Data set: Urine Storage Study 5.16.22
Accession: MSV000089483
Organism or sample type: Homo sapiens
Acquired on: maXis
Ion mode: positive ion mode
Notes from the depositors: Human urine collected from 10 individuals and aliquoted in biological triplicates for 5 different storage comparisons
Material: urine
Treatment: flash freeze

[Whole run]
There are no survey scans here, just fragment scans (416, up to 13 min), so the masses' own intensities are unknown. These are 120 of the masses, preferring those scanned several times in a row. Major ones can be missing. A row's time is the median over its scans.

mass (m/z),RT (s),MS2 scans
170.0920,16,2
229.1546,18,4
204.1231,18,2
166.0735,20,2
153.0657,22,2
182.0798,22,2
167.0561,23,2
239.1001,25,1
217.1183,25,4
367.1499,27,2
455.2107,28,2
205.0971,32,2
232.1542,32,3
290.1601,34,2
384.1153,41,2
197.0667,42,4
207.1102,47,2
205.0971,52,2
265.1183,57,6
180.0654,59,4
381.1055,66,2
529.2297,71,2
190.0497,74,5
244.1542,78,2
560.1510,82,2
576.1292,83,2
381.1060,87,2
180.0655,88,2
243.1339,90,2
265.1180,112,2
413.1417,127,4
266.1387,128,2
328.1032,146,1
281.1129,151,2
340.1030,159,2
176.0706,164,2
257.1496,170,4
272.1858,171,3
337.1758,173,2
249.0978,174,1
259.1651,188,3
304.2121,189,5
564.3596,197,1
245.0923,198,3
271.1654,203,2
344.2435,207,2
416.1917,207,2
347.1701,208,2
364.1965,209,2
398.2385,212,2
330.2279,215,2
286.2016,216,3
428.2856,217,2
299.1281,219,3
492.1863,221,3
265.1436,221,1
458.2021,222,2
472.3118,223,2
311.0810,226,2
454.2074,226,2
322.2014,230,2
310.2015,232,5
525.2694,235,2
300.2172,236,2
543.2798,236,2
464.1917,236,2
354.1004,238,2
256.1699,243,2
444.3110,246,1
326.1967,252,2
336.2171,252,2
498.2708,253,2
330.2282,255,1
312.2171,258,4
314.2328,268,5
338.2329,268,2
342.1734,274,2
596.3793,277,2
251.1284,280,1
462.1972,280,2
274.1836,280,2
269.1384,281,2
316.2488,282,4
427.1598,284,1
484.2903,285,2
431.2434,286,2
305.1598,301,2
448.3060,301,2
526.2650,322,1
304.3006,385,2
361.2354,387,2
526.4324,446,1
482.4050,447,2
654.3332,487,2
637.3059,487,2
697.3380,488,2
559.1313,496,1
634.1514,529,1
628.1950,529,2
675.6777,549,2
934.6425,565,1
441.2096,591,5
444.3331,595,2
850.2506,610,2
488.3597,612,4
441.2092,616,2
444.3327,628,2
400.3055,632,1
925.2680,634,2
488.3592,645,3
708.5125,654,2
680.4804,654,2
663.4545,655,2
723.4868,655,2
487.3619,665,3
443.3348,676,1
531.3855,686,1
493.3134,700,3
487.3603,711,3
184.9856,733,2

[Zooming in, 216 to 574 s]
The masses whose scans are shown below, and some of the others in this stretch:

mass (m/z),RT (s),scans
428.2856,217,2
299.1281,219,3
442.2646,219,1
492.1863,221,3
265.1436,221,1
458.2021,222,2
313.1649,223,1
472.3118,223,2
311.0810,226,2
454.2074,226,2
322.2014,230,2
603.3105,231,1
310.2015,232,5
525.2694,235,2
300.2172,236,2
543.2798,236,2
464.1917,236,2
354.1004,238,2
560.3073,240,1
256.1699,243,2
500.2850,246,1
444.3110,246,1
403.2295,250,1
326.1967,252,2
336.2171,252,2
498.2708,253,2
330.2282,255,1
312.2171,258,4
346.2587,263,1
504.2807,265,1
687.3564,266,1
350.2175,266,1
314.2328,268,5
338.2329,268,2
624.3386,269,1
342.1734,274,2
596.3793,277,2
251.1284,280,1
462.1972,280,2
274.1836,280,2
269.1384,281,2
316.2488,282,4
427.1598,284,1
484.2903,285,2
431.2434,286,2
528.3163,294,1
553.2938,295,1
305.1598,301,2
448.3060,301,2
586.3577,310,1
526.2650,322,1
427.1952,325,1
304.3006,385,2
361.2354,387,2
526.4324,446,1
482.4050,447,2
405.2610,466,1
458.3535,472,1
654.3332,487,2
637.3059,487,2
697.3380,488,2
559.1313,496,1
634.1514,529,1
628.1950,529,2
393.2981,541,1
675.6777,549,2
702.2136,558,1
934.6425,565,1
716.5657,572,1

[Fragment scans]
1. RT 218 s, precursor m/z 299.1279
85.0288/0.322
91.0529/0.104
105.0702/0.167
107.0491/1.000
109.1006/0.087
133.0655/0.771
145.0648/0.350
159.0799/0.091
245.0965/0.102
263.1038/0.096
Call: Likely Enterolactone, O=C1OCC(Cc2cccc(O)c2)C1Cc1cccc(O)c1 (C18H18O4, [M+H]+). Class: Furanoid lignans.
Annotated peaks:
85.0288 C4H5O2+
105.0702 C8H9+
107.0491 C7H7O+ (piece *Cc1cccc(O)c1)
109.1006 C8H13+
133.0655 C9H9O+
145.0648 C10H9O+
159.0799 C11H11O+
245.0965 C18H13O+
Structure candidates for C18H18O4 [M+H]+, most likely first:
Enterolactone, O=C1OCC(Cc2cccc(O)c2)C1Cc1cccc(O)c1, p=87%
not listed, p=13%

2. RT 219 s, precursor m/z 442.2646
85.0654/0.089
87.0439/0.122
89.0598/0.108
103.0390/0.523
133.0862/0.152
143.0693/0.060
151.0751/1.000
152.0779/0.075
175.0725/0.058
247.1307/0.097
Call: Tentative composition C19H40NO10+.
Annotated peaks:
85.0654 C5H9O+
87.0439 C4H7O2+
89.0598 C4H9O2+
103.0390 C4H7O3+
133.0862 C6H13O3+
143.0693 C7H11O3+
151.0751 C9H11O2+
Structure candidates for C19H36O10 [M+NH4]+, most likely first:
C=CCOCCOCCOCCOCCOCCOCCOCCOCC(=O)O, p=49%
not listed, p=51%

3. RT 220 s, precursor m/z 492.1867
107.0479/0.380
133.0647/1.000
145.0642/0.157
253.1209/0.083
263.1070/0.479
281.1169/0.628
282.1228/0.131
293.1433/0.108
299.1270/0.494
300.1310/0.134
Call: [M+NH4]+ of C24H26O10; a weak lead is Enterolactone 3''-glucuronide, O=C1OCC(Cc2cccc(OC3OC(C(=O)O)C(O)C(O)C3O)c2)C1Cc1cccc(O)c1 or something close to it. Class: Lignan glycosides.
Annotated peaks:
133.0647 C9H9O+
145.0642 C10H9O+
263.1070 C18H15O2+
281.1169 C18H17O3+
299.1270 C18H19O4+
Structure candidates for C24H26O10 [M+NH4]+, most likely first:
Enterolactone 3''-glucuronide, O=C1OCC(Cc2cccc(OC3OC(C(=O)O)C(O)C(O)C3O)c2)C1Cc1cccc(O)c1, p=26%
Enterolactone 3'-glucuronide, O=C1OCC(Cc2cccc(O)c2)C1Cc1cccc(OC2OC(C(=O)O)C(O)C(O)C2O)c1, p=24%
not listed, p=50%

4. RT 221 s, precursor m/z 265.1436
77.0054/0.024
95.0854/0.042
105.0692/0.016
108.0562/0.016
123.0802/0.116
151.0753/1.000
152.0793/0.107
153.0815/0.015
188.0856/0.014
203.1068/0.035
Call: [M+H]+ of C15H20O4; best candidate, uncertain: Gamma-CEHC, Cc1c(O)cc2c(c1C)OC(C)(CCC(=O)O)CC2. Class: Benzopyrans.
Annotated peaks:
95.0854 C7H11+
123.0802 C8H11O+
151.0753 C9H11O2+
Structure candidates for C15H20O4 [M+H]+, most likely first:
Gamma-CEHC, Cc1c(O)cc2c(c1C)OC(C)(CCC(=O)O)CC2, p=59%
Cc1cc2c(c(C)c1O)CC(CC(=O)O)C(C)(C)O2, p=5%
Cc1cc2c(c(C)c1O)CCC(C)(CCC(=O)O)O2, p=4%
Cc1cc(O)c(C)c2c1OC(C)(CCC(=O)O)CC2, p=3%
not listed, p=29%

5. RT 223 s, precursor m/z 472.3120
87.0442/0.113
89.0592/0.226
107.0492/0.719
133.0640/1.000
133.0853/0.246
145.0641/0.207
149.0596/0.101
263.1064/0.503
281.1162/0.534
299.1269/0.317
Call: Tentative composition C21H46NO10+. The call may need more than this one scan.
Annotated peaks:
87.0442 C4H7O2+
89.0592 C4H9O2+
107.0492 C7H7O+
133.0640 C9H9O+
133.0853 C6H13O3+
145.0641 C10H9O+
149.0596 C9H9O2+
Structure candidates for C21H42O10 [M+NH4]+, most likely first:
CCCCOCCOCCOCCOCCOCCOCCOCCOCC(=O)OC, p=30%
CC(C)(C)OC(=O)CCOCCOCCOCCOCCOCCOCCOCCO, p=3%
not listed, p=67%

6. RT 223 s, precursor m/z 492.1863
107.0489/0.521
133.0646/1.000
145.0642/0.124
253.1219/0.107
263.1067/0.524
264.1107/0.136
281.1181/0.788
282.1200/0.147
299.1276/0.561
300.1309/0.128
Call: [M+NH4]+ of C24H26O10; a weak lead is Enterolactone 3''-glucuronide, O=C1OCC(Cc2cccc(OC3OC(C(=O)O)C(O)C(O)C3O)c2)C1Cc1cccc(O)c1 or something close to it. Class: Lignan glycosides.
Annotated peaks:
107.0489 C7H7O+
133.0646 C9H9O+
145.0642 C10H9O+
253.1219 C17H17O2+
263.1067 C18H15O2+
299.1276 C18H19O4+
Structure candidates for C24H26O10 [M+NH4]+, most likely first:
Enterolactone 3''-glucuronide, O=C1OCC(Cc2cccc(OC3OC(C(=O)O)C(O)C(O)C3O)c2)C1Cc1cccc(O)c1, p=26%
Enterolactone 3'-glucuronide, O=C1OCC(Cc2cccc(O)c2)C1Cc1cccc(OC2OC(C(=O)O)C(O)C(O)C2O)c1, p=24%
not listed, p=50%

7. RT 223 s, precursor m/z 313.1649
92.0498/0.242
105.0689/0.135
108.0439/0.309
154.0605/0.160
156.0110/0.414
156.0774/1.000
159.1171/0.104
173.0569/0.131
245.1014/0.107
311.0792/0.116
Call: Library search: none. No formula scored well. Neutral losses: C5H8 to 245.1014. Small ions: 159.1171 C12H15+, 154.0605 C6H8N3O2+, 108.0439 C6H6NO+, 92.0498 C6H6N+.

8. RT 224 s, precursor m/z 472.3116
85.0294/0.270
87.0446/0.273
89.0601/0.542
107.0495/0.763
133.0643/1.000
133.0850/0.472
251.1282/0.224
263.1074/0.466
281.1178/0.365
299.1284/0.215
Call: Tentative composition C21H46NO10+. The call may need more than this one scan.
Annotated peaks:
87.0446 C4H7O2+
89.0601 C4H9O2+
107.0495 C7H7O+
133.0643 C9H9O+
133.0850 C6H13O3+
251.1282 C14H19O4+
Structure candidates for C21H42O10 [M+NH4]+, most likely first:
CCCCOCCOCCOCCOCCOCCOCCOCCOCC(=O)OC, p=26%
not listed, p=74%

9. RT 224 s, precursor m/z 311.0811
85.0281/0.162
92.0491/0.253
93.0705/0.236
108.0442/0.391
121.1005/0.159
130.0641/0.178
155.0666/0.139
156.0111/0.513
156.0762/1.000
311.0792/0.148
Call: Likely Sulfadimethoxine, COc1cc(NS(=O)(=O)c2ccc(N)cc2)nc(OC)n1 (C12H14N4O4S, [M+H]+). Class: Benzene and substituted derivatives.
Annotated peaks:
85.0281 C4H5O2+
92.0491 C6H6N+ (piece *c1ccc(N)cc1)
93.0705 C7H9+
108.0442 C6H6NO+
121.1005 C9H13+
130.0641 C9H8N+
156.0111 C6H6NO2S+ (piece *S(=O)(=O)c1ccc(N)cc1)
156.0762 C6H10N3O2+ (piece *Nc1cc(OC)nc(OC)n1)
311.0792 precursor
Structure candidates for C12H14N4O4S [M+H]+, most likely first:
Sulfadimethoxine, COc1cc(NS(=O)(=O)c2ccc(N)cc2)nc(OC)n1, p=76%
sulphamoprine, COc1cc(OC)nc(NS(=O)(=O)c2ccc(N)cc2)n1, p=9%
Sulfadoxine, COc1ncnc(NS(=O)(=O)c2ccc(N)cc2)c1OC, p=5%
not listed, p=10%

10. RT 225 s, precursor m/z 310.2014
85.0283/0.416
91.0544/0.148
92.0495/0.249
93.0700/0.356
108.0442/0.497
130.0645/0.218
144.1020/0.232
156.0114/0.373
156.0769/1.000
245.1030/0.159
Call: A weak lead: CAR 10:3, C17H27NO4, [M+H]+.
Annotated peaks:
85.0283 C4H5O2+
91.0544 C7H7+
92.0495 C6H6N+
93.0700 C7H9+
108.0442 C6H6NO+
130.0645 C9H8N+
144.1020 C7H14NO2+

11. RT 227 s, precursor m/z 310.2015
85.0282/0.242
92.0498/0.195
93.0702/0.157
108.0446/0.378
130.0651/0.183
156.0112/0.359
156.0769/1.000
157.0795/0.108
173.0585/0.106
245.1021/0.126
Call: The ion is C17H28NO4+. This scan alone may not settle the call.

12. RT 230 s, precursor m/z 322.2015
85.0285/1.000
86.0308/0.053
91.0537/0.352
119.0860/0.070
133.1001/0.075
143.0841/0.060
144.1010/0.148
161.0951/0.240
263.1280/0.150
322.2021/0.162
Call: Ion C18H28NO4+, likely [M+H]+ of C18H27NO4; structure open. Class: Fatty Acyls.
Annotated peaks:
85.0285 C4H5O2+
91.0537 C7H7+
119.0860 C9H11+
133.1001 C10H13+
144.1010 C7H14NO2+
161.0951 C11H13O+
263.1280 C15H19O4+
322.2021 precursor

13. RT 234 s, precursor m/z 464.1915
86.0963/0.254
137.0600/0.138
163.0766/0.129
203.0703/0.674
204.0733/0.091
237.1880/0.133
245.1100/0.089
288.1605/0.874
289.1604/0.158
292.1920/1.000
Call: The ion is C23H30NO9+. This scan alone may not settle the call.

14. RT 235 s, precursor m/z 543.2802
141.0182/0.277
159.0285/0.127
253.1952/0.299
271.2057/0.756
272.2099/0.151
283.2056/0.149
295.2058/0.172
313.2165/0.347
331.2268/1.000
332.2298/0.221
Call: Ion C27H43O11+, likely [M+H]+ of C27H42O11; structure open. Class: Steroids and steroid derivatives.
Annotated peaks:
141.0182 C6H5O4+
159.0285 C6H7O5+
253.1952 C19H25+
271.2057 C19H27O+
283.2056 C20H27O+
295.2058 C21H27O+
313.2165 C21H29O2+
331.2268 C21H31O3+
Structure candidates for C27H42O11 [M+H]+, most likely first:
CC12CCC(OC3OC(C(=O)O)C(O)C(O)C3O)CC1CCC1C2C(=O)CC2(C)C1CCC2(O)C(O)CO, p=23%
Cortolone-3-glucuronide, CC12CC(OC3OC(C(=O)O)C(O)C(O)C3O)CCC1CCC1C2C(=O)CC2(C)C1CCC2(O)C(O)CO, p=13%
CC12CCC(O)CC1CCC1C2C(O)CC2(C)C1CCC2(O)C(=O)COC1OC(C(=O)O)C(O)C(O)C1O, p=5%
not listed, p=59%

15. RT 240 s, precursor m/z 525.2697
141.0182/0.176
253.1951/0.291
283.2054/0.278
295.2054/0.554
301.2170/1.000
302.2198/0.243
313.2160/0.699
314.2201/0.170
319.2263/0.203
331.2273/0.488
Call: Appears at about the same time as scan 14, and together they fit one molecule, C27H42O11, as [M+H]+ there and [M+H-H2O]+ here. The ion is then C27H41O10+.
Annotated peaks:
141.0182 C6H5O4+
253.1951 C19H25+
283.2054 C20H27O+
295.2054 C21H27O+
313.2160 C21H29O2+
319.2263 C20H31O3+
331.2273 C21H31O3+
Structure candidates for C27H40O10 [M+H]+, most likely first:
CC12CC(=O)C3C(CCC4CC(O)CCC43C)C1CCC2C(=O)COC1OC(C(=O)O)C(O)C(O)C1O, p=8%
CC12CC(=O)C3C(CCC4CC(OC5OC(C(=O)O)C(O)C(O)C5O)CCC43C)C1CCC2C(=O)CO, p=7%
CC12CCC(=O)CC1CCC1C2CCC2(C)C1CCC2(O)C(=O)COC1OC(C(=O)O)C(O)C(O)C1O (in silico), p=3%
not listed, p=82%

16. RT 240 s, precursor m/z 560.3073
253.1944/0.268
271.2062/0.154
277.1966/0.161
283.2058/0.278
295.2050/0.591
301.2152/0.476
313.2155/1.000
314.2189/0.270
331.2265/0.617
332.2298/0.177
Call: Elutes with scan 14, and the two masses fit one molecule, C27H42O11, as [M+H]+ there and [M+NH4]+ here. That would make the ion C27H46NO11+.
Annotated peaks:
253.1944 C19H25+
271.2062 C19H27O+
283.2058 C20H27O+
295.2050 C21H27O+
301.2152 C20H29O2+
331.2265 C21H31O3+
Structure candidates for C27H42O11 [M+NH4]+, most likely first:
CC12CCC(OC3OC(C(=O)O)C(O)C(O)C3O)CC1CCC1C2C(O)CC2(C)C1CCC2(O)C(=O)CO, p=12%
Cortolone-3-glucuronide, CC12CC(OC3OC(C(=O)O)C(O)C(O)C3O)CCC1CCC1C2C(=O)CC2(C)C1CCC2(O)C(O)CO, p=9%
not listed, p=79%

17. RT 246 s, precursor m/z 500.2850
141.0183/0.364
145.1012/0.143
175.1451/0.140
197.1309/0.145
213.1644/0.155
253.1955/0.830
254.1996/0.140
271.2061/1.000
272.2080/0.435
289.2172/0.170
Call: [M+NH4]+ of C25H38O9; a weak lead is 11-beta-hydroxyandrosterone-3-glucuronide, CC12CC(O)C3C(CCC4CC(OC5OC(C(=O)O)C(O)C(O)C5O)CCC43C)C1CCC2=O or something close to it. Class: Steroids and steroid derivatives.
Annotated peaks:
141.0183 C6H5O4+
145.1012 C11H13+
213.1644 C16H21+
253.1955 C19H25+
271.2061 C19H27O+
Structure candidates for C25H38O9 [M+NH4]+, most likely first:
11-beta-hydroxyandrosterone-3-glucuronide, CC12CC(O)C3C(CCC4CC(OC5OC(C(=O)O)C(O)C(O)C5O)CCC43C)C1CCC2=O, p=41%
CC12CCC3C(CCC4CC(OC5OC(C(=O)O)C(O)C(O)C5O)CC(O)C43C)C1CCC2=O, p=7%
not listed, p=52%

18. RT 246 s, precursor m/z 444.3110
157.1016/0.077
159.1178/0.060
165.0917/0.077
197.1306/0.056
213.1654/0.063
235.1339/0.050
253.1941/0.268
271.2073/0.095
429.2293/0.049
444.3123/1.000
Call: Tentative composition C27H42NO4+. This scan alone may not settle the call.
Annotated peaks:
157.1016 C12H13+
165.0917 C10H13O2+
253.1941 C19H25+
444.3123 precursor

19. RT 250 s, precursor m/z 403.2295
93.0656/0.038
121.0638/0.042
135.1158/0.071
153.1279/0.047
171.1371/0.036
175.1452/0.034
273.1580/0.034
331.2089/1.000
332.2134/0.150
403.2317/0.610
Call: Ion C18H36NaO8+, likely [M+Na]+ of C18H36O8; structure open. This scan alone may not settle the call.
Annotated peaks:
121.0638 C8H9O+
135.1158 C10H15+
153.1279 C10H17O+
331.2089 C15H32NaO6+
403.2317 precursor
Structure candidates for C18H36O8 [M+Na]+, most likely first:
CC(O)COC(C)COC(C)COC(C)COC(C)COCCC(=O)O, p=23%
CCC(C)COCCOCCOCCOCCOCCOCCC(=O)O, p=9%
not listed, p=68%

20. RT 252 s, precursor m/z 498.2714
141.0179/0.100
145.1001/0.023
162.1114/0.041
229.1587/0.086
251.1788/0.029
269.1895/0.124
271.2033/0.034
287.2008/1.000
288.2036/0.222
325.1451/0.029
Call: Ion C25H40NO9+, likely [M+NH4]+ of C25H36O9; structure open. Class: Steroids and steroid derivatives. This scan alone may not settle the call.
Annotated peaks:
141.0179 C6H5O4+
162.1114 C7H16NO3+
229.1587 C16H21O+
269.1895 C19H25O+
287.2008 C19H27O2+

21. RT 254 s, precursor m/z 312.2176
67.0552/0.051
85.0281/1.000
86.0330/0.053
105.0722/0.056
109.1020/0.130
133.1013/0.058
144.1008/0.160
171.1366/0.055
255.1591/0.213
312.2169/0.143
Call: The ion is C17H30NO4+. Class: Fatty Acyls. This scan alone may not settle the call.
Annotated peaks:
85.0281 C4H5O2+
109.1020 C8H13+
133.1013 C10H13+
144.1008 C7H14NO2+
255.1591 C14H23O4+
312.2169 precursor

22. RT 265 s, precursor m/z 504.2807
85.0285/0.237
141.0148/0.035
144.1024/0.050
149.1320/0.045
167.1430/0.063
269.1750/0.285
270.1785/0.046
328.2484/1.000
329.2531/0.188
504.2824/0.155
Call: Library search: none. No formula scored well. Neutral losses: C6H8O6 to 328.2484. Small ions: 167.1430 C11H19O+, 85.0285 C4H5O2+.

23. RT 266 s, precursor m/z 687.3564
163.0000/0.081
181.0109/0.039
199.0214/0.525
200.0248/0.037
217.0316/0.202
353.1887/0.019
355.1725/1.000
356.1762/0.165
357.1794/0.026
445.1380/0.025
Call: Tentative composition C32H56NaO14+. Class: Organooxygen compounds.
Annotated peaks:
163.0000 C6H4NaO4+
199.0214 C6H8NaO6+
217.0316 C6H10NaO7+
355.1725 C16H28NaO7+

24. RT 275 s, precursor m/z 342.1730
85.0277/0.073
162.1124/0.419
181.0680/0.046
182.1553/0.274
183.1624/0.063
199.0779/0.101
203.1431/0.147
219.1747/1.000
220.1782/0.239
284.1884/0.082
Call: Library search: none. Ranked ion formulas (unconfirmed): C17H28NO4S+ 0.35. Small ions: 162.1124 C7H16NO3+, 85.0277 C4H5O2+.

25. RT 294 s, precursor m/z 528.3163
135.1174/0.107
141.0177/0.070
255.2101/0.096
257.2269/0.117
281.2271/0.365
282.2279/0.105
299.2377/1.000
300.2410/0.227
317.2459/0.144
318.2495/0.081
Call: [M+NH4]+ of C27H42O9; a weak lead is 17alpha-hydroxypregnanolone glucuronide, CC(=O)C1(O)CCC2C3CCC4CC(OC5OC(C(=O)O)C(O)C(O)C5O)CCC4(C)C3CCC21C or something close to it. Class: Steroids and steroid derivatives.
Annotated peaks:
135.1174 C10H15+
141.0177 C6H5O4+
255.2101 C19H27+
257.2269 C19H29+
299.2377 C21H31O+
317.2459 C21H33O2+
Structure candidates for C27H42O9 [M+NH4]+, most likely first:
17alpha-hydroxypregnanolone glucuronide, CC(=O)C1(O)CCC2C3CCC4CC(OC5OC(C(=O)O)C(O)C(O)C5O)CCC4(C)C3CCC21C, p=41%
CC12CCC(OC3OC(C(=O)O)C(O)C(O)C3O)CC1CCC1C2CCC2(C)C(C(=O)CO)CCC12, p=3%
CC12CCC(O)CC1CCC1C2CCC2(C)C(C(=O)COC3OC(C(=O)O)C(O)C(O)C3O)CCC12, p=3%
not listed, p=53%

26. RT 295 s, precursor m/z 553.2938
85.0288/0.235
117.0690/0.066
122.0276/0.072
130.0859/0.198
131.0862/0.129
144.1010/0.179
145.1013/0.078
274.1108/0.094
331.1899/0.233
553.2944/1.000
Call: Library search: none. No formula scored well. Small ions: 145.1013 C11H13+, 130.0859 C6H12NO2+, 85.0288 C4H5O2+.

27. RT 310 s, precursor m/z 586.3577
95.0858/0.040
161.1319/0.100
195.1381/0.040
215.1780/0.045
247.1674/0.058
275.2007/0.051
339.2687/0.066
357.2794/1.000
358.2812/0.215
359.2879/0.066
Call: Likely CC(CCC(=O)O)C1CCC2C3C(O)CC4CC(OC5OC(C(=O)O)C(O)C(O)C5O)CCC4(C)C3CCC12C or a close isomer (C30H48O10, [M+NH4]+). Class: Steroids and steroid derivatives. This scan alone may not settle the call.
Annotated peaks:
95.0858 C7H11+
161.1319 C12H17+
195.1381 C12H19O2+
275.2007 C18H27O2+
357.2794 C24H37O2+
Structure candidates for C30H48O10 [M+NH4]+, most likely first:
CC(CCC(=O)O)C1CCC2C3C(O)CC4CC(OC5OC(C(=O)O)C(O)C(O)C5O)CCC4(C)C3CCC12C, p=11%
chenodeoxycholoyl-24-O-(beta-glucuronate), CC(CCC(=O)OC1OC(C(=O)O)C(O)C(O)C1O)C1CCC2C3C(O)CC4CC(O)CCC4(C)C3CCC12C, p=10%
deoxycholic acid 3-glucuronide, CC(CCC(=O)O)C1CCC2C3CCC4CC(OC5OC(C(=O)O)C(O)C(O)C5O)CCC4(C)C3CC(O)C12C, p=5%
hyodeoxycholate 6-O-(beta-glucuronate), CC(CCC(=O)O)C1CCC2C3CC(OC4OC(C(=O)O)C(O)C(O)C4O)C4CC(O)CCC4(C)C3CCC12C, p=4%
not listed, p=70%

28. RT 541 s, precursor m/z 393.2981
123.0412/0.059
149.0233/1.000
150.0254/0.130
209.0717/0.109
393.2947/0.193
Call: Tentative composition C22H42NaO4+.

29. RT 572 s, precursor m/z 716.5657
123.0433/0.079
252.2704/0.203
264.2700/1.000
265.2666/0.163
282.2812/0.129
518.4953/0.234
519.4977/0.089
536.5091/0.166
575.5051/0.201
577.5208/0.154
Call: The ion is C40H78NO9+. This scan alone may not settle the call.

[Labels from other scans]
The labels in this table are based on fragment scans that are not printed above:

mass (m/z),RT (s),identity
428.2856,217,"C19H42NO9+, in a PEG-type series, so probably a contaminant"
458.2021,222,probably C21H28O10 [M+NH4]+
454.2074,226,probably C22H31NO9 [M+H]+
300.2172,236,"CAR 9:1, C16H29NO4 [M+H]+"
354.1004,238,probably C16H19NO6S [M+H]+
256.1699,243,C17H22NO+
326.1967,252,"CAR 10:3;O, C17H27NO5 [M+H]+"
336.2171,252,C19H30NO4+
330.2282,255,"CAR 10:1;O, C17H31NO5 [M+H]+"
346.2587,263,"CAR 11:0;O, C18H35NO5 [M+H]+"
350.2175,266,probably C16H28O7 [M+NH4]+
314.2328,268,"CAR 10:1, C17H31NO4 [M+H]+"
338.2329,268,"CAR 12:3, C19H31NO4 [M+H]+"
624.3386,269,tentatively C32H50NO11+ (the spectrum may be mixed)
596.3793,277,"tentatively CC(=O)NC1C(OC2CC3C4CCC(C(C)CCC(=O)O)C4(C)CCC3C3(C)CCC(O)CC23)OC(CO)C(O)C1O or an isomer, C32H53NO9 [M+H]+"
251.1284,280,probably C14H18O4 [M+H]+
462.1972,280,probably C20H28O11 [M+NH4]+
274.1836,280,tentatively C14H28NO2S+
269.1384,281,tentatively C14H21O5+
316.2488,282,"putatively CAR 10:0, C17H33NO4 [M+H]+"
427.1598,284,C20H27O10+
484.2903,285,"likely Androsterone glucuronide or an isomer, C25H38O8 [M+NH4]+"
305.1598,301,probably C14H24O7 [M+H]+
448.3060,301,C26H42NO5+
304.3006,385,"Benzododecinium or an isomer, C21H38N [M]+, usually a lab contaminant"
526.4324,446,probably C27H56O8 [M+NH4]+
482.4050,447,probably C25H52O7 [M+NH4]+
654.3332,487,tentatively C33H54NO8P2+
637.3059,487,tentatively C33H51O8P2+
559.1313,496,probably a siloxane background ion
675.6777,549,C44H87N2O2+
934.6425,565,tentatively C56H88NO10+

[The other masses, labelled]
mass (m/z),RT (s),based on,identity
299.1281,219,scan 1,"likely Enterolactone, C18H18O4 [M+H]+"
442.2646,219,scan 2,tentatively C19H40NO10+
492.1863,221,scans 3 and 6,"tentatively Enterolactone 3''-glucuronide or an isomer, C24H26O10 [M+NH4]+"
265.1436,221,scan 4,"tentatively Gamma-CEHC, C15H20O4 [M+H]+"
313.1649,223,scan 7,unassigned
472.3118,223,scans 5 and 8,"tentatively C21H46NO10+, in a PEG-type series, so probably a contaminant"
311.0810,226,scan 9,"likely Sulfadimethoxine, C12H14N4O4S [M+H]+, often an added standard"
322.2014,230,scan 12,probably C18H27NO4 [M+H]+
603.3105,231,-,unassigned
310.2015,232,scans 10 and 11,"tentatively CAR 10:3, C17H27NO4 [M+H]+"
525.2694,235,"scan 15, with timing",probably [M+H-H2O]+ of the molecule that gives 543.2798 (C27H42O11)
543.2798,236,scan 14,probably C27H42O11 [M+H]+
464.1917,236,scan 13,probably C23H30NO9+
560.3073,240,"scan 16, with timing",probably [M+NH4]+ of the molecule that gives 543.2798 (C27H42O11)
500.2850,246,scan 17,"tentatively 11-beta-hydroxyandrosterone-3-glucuronide or an isomer, C25H38O9 [M+NH4]+"
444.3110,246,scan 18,tentatively C27H42NO4+
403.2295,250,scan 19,probably C18H36O8 [M+Na]+
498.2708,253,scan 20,probably C25H36O9 [M+NH4]+
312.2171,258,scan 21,probably C17H30NO4+
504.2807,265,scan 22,unassigned
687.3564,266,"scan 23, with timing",probably [2M+Na]+ of the molecule that gives 350.2175 (C16H28O7)
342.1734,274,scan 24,unassigned
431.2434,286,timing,probably [M+H-2H2O]+ of the molecule that gives 484.2903 (likely Androsterone glucuronide or an isomer)
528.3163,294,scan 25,"tentatively 17alpha-hydroxypregnanolone glucuronide or an isomer, C27H42O9 [M+NH4]+"
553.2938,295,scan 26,unassigned
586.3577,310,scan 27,"likely CC(CCC(=O)O)C1CCC2C3C(O)CC4CC(OC5OC(C(=O)O)C(O)C(O)C5O)CCC4(C)C3CCC12C or an isomer, C30H48O10 [M+NH4]+"
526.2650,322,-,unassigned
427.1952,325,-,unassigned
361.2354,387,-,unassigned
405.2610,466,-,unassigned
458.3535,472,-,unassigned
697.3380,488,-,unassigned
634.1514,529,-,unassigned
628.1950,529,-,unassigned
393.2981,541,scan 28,tentatively C22H42NaO4+
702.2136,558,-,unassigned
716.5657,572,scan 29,probably C40H78NO9+

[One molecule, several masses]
- At 236 s, 3 masses probably come from one molecule, C27H42O11: 543.2798 [M+H]+, 560.3073 [M+NH4]+ and 525.2694 [M+H-H2O]+.
- At 266 s, 2 masses probably come from one molecule, C16H28O7: 350.2175 [M+NH4]+ and 687.3564 [2M+Na]+.
- At 285 s, 2 masses probably come from one molecule, likely Androsterone glucuronide or an isomer (C25H38O8): 484.2903 [M+NH4]+ and 431.2434 [M+H-2H2O]+.